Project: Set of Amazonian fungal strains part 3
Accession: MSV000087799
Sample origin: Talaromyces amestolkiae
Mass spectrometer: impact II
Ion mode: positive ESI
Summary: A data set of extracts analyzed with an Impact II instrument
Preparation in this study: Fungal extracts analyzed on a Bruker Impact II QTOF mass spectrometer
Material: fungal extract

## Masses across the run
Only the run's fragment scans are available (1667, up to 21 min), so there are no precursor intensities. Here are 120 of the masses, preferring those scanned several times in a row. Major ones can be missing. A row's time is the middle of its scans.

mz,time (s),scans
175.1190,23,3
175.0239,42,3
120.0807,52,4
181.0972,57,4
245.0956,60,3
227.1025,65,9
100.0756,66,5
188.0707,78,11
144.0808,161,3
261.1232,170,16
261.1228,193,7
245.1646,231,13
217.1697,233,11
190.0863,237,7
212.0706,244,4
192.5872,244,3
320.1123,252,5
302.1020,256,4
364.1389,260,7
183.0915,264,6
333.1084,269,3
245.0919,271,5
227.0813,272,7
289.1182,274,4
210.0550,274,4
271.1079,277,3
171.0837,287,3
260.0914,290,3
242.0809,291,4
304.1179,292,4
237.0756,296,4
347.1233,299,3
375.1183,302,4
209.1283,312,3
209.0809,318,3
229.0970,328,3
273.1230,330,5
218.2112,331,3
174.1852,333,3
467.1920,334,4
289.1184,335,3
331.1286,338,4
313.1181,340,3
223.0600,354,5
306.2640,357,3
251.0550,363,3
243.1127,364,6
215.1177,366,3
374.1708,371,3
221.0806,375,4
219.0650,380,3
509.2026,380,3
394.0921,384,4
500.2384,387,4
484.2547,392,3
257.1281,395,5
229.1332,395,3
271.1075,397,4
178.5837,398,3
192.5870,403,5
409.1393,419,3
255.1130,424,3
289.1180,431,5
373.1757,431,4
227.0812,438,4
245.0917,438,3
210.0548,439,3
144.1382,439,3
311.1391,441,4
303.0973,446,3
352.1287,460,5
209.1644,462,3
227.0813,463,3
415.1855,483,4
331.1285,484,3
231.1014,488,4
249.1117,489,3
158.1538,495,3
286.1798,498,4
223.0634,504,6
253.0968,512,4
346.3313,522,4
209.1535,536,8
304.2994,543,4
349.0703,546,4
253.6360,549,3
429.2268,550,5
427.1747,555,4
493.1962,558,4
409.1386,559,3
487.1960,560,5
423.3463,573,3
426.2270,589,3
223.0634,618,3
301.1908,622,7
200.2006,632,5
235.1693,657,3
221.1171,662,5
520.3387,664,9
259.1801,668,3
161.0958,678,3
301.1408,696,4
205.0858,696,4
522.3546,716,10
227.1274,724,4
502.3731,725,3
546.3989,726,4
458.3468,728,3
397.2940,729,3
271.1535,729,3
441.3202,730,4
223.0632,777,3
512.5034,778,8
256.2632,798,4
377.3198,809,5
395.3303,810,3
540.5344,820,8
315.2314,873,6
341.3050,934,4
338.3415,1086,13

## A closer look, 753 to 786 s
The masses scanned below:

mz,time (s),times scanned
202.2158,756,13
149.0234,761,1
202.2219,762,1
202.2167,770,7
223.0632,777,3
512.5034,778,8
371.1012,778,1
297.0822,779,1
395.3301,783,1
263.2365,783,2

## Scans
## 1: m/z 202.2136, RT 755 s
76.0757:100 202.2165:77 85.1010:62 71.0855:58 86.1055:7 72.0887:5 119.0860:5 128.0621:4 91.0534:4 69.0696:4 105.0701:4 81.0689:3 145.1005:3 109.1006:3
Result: Ion C12H28NO+, likely [M+H]+ of C12H27NO; structure open.
Annotated peaks:
71.0855: C5H11+ (C7H17NO lost)
76.0757: C3H10NO+ (C9H18 lost)
85.1010: C6H13+ (C6H15NO lost)
202.2165: C12H28NO+ precursor

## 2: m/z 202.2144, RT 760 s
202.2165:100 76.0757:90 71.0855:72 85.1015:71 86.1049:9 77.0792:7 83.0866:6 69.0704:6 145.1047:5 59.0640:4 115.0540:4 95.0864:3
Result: Ion C12H28NO+, likely [M+H]+ of C12H27NO; structure open.
Annotated peaks:
69.0704: C5H9+
71.0855: C5H11+ (C7H17NO lost)
76.0757: C3H10NO+ (C9H18 lost)
85.1015: C6H13+ (C6H15NO lost)
202.2165: C12H28NO+ precursor

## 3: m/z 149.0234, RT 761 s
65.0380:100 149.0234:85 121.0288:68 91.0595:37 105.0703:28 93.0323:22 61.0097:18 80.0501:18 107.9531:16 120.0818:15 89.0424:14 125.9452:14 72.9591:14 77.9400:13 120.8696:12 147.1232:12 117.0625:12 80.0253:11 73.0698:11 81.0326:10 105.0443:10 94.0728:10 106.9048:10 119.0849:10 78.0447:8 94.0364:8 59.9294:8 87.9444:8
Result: Losses from the precursor: CO to 121.0288.

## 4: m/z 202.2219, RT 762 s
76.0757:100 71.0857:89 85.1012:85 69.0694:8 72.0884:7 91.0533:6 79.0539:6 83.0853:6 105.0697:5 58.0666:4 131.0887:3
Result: No annotation.

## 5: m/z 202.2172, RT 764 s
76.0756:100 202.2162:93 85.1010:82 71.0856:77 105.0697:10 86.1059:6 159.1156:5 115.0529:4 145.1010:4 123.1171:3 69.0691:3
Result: Ion C12H28NO+, likely [M+H]+ of C12H27NO; structure open.
Annotated peaks:
71.0856: C5H11+ (C7H17NO lost)
76.0756: C3H10NO+ (C9H18 lost)
85.1010: C6H13+ (C6H15NO lost)
202.2162: C12H28NO+ precursor

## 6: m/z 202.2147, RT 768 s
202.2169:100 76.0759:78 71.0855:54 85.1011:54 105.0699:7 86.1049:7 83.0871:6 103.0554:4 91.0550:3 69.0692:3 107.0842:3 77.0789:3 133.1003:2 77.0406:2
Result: Ion C12H28NO+, likely [M+H]+ of C12H27NO; structure open.
Annotated peaks:
69.0692: C5H9+
71.0855: C5H11+ (C7H17NO lost)
76.0759: C3H10NO+ (C9H18 lost)
85.1011: C6H13+ (C6H15NO lost)
202.2169: C12H28NO+ precursor

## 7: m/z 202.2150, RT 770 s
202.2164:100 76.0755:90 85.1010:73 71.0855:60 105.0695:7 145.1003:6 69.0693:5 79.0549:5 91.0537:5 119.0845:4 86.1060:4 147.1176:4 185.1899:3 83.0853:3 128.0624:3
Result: Ion C12H28NO+, likely [M+H]+ of C12H27NO; structure open.
Annotated peaks:
69.0693: C5H9+
71.0855: C5H11+ (C7H17NO lost)
76.0755: C3H10NO+ (C9H18 lost)
85.1010: C6H13+ (C6H15NO lost)
202.2164: C12H28NO+ precursor

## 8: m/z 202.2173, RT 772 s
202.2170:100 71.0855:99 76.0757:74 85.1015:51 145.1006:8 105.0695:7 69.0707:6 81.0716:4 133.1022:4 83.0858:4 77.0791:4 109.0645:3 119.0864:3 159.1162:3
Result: Ion C12H28NO+, likely [M+H]+ of C12H27NO; structure open.
Annotated peaks:
69.0707: C5H9+
71.0855: C5H11+ (C7H17NO lost)
76.0757: C3H10NO+ (C9H18 lost)
85.1015: C6H13+ (C6H15NO lost)
202.2170: C12H28NO+ precursor

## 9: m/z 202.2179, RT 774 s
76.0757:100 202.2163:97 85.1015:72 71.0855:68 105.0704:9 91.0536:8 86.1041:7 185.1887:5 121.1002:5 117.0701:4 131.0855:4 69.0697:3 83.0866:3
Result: Ion C12H28NO+, likely [M+H]+ of C12H27NO; structure open.
Annotated peaks:
71.0855: C5H11+ (C7H17NO lost)
76.0757: C3H10NO+ (C9H18 lost)
85.1015: C6H13+ (C6H15NO lost)
202.2163: C12H28NO+ precursor

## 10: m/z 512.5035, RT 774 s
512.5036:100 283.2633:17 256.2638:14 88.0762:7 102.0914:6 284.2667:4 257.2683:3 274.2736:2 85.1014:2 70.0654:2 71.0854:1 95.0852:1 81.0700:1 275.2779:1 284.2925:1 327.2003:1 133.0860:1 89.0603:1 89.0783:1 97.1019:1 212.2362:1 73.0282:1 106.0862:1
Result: The ion is C32H66NO3+. A better scan would help confirm this.
Annotated peaks:
70.0654: C4H8N+
71.0854: C5H11+
81.0700: C6H9+
85.1014: C6H13+
88.0762: C4H10NO+
95.0852: C7H11+
102.0914: C5H12NO+
256.2638: C16H34NO+
274.2736: C16H36NO2+
283.2633: C18H35O2+
512.5036: C32H66NO3+ precursor

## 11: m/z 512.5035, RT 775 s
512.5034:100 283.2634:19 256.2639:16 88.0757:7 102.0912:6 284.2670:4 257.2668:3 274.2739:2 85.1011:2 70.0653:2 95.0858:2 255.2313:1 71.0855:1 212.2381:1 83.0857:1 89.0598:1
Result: The ion is C32H66NO3+. A better scan would help confirm this.
Annotated peaks:
70.0653: C4H8N+
71.0855: C5H11+
85.1011: C6H13+
88.0757: C4H10NO+
95.0858: C7H11+
102.0912: C5H12NO+
212.2381: C14H30N+
255.2313: C16H31O2+
256.2639: C16H34NO+
274.2739: C16H36NO2+
283.2634: C18H35O2+
512.5034: C32H66NO3+ precursor

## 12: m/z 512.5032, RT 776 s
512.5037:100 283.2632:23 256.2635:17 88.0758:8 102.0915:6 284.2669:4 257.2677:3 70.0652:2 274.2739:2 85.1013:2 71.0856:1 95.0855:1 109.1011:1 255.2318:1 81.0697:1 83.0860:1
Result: The ion is C32H66NO3+. A better scan would help confirm this.
Annotated peaks:
70.0652: C4H8N+
71.0856: C5H11+
85.1013: C6H13+
88.0758: C4H10NO+
95.0855: C7H11+
102.0915: C5H12NO+
256.2635: C16H34NO+
274.2739: C16H36NO2+
283.2632: C18H35O2+
512.5037: C32H66NO3+ precursor

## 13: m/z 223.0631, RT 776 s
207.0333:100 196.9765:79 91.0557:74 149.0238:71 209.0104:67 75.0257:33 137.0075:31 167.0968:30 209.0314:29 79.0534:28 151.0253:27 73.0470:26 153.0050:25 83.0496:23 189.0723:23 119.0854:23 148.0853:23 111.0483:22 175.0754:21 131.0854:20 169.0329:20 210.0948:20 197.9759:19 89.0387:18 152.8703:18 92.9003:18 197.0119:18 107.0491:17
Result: Losses from the precursor: 3 H2O to 169.0329. By mass alone: 131.0854 C10H11+, 119.0854 C9H11+, 107.0491 C7H7O+, 89.0387 C7H5+, 83.0496 C5H7O+.

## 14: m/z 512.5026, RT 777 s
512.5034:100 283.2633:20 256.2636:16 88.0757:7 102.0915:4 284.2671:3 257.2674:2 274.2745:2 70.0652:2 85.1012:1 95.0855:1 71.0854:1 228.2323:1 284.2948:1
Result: The ion is C32H66NO3+.
Annotated peaks:
70.0652: C4H8N+
71.0854: C5H11+
85.1012: C6H13+
88.0757: C4H10NO+
95.0855: C7H11+
102.0915: C5H12NO+
256.2636: C16H34NO+
274.2745: C16H36NO2+
283.2633: C18H35O2+
512.5034: C32H66NO3+ precursor

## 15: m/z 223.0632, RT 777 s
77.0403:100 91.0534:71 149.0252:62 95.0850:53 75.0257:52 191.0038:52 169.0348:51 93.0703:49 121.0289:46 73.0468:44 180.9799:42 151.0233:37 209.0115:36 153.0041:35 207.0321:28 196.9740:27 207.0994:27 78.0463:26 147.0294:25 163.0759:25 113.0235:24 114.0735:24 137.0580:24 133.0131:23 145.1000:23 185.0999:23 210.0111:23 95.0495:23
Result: By mass alone: 95.0850 C7H11+, 95.0495 C6H7O+, 93.0703 C7H9+.

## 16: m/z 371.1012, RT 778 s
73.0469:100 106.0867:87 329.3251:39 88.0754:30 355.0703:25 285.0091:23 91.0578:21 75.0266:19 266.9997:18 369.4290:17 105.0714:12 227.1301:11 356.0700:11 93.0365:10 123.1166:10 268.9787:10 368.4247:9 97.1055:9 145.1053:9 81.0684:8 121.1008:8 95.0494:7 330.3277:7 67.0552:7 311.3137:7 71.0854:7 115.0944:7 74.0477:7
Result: By mass alone: 123.1166 C9H15+, 121.1008 C9H13+, 106.0867 C4H12NO2+, 95.0494 C6H7O+, 88.0754 C4H10NO+, 71.0854 C5H11+.

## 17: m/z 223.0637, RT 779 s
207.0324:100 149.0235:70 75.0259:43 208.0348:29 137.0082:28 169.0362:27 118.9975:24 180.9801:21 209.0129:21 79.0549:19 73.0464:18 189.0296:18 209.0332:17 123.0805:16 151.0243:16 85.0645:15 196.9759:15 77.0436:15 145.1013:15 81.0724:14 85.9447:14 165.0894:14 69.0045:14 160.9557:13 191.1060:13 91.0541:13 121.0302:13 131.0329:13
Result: Tentative composition C9H19S3+. Much of the strong signal is not assigned to this ion.

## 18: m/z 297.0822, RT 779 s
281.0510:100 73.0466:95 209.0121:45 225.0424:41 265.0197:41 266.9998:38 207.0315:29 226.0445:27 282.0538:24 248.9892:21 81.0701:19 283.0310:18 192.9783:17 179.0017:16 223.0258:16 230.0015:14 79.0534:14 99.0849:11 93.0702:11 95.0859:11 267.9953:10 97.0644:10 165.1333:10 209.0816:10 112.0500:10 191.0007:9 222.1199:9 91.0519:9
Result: By mass alone: 112.0500 C4H6N3O+, 95.0859 C7H11+, 93.0702 C7H9+, 81.0701 C6H9+.

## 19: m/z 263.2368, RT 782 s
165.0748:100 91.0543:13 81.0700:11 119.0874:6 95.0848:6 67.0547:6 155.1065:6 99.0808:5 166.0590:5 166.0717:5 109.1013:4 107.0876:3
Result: By mass alone: 99.0808 C6H11O+, 95.0848 C7H11+, 91.0543 C7H7+, 81.0700 C6H9+, 67.0547 C5H7+.

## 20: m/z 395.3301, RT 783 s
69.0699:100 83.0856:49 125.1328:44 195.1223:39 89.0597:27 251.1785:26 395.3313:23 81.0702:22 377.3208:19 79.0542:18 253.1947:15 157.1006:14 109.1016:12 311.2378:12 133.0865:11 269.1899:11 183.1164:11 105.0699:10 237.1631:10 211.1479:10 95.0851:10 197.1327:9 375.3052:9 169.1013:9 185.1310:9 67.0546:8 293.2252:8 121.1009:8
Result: The ion is C28H43O+. Likely class: Steroids and steroid derivatives.
Annotated peaks:
67.0546: C5H7+
69.0699: C5H9+
79.0542: C6H7+
81.0702: C6H9+
83.0856: C6H11+
95.0851: C7H11+
105.0699: C8H9+
109.1016: C8H13+
121.1009: C9H13+
125.1328: C9H17+
157.1006: C12H13+
169.1013: C13H13+
183.1164: C14H15+
197.1327: C15H17+ (C13H26O lost)
211.1479: C16H19+ (C12H24O lost)
237.1631: C18H21+ (C10H22O lost)
251.1785: C19H23+ (C9H20O lost)
253.1947: C19H25+ (C9H18O lost)
269.1899: C19H25O+ (C9H18 lost)
293.2252: C22H29+ (C6H14O lost)
311.2378: C22H31O+ (C6H12 lost)
377.3208: C28H41+ (H2O lost)
395.3313: C28H43O+ precursor

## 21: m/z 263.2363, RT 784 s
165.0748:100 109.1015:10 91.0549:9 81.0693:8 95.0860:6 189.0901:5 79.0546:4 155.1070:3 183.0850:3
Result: By mass alone: 109.1015 C8H13+, 95.0860 C7H11+, 91.0549 C7H7+, 81.0693 C6H9+.

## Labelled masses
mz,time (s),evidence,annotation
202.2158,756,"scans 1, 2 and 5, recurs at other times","probably C12H27NO [M+H]+ (perhaps background, or a peak's tail)"
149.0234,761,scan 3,not assigned
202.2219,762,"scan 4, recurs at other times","not assigned (perhaps background, or a peak's tail)"
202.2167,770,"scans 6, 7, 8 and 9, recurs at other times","probably C12H27NO [M+H]+ (perhaps background, or a peak's tail)"
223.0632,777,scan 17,tentatively C9H19S3+ (the spectrum may be mixed)
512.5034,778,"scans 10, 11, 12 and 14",probably C32H66NO3+
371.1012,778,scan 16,not assigned
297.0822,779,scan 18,not assigned
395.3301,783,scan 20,C28H43O+
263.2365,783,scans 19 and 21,not assigned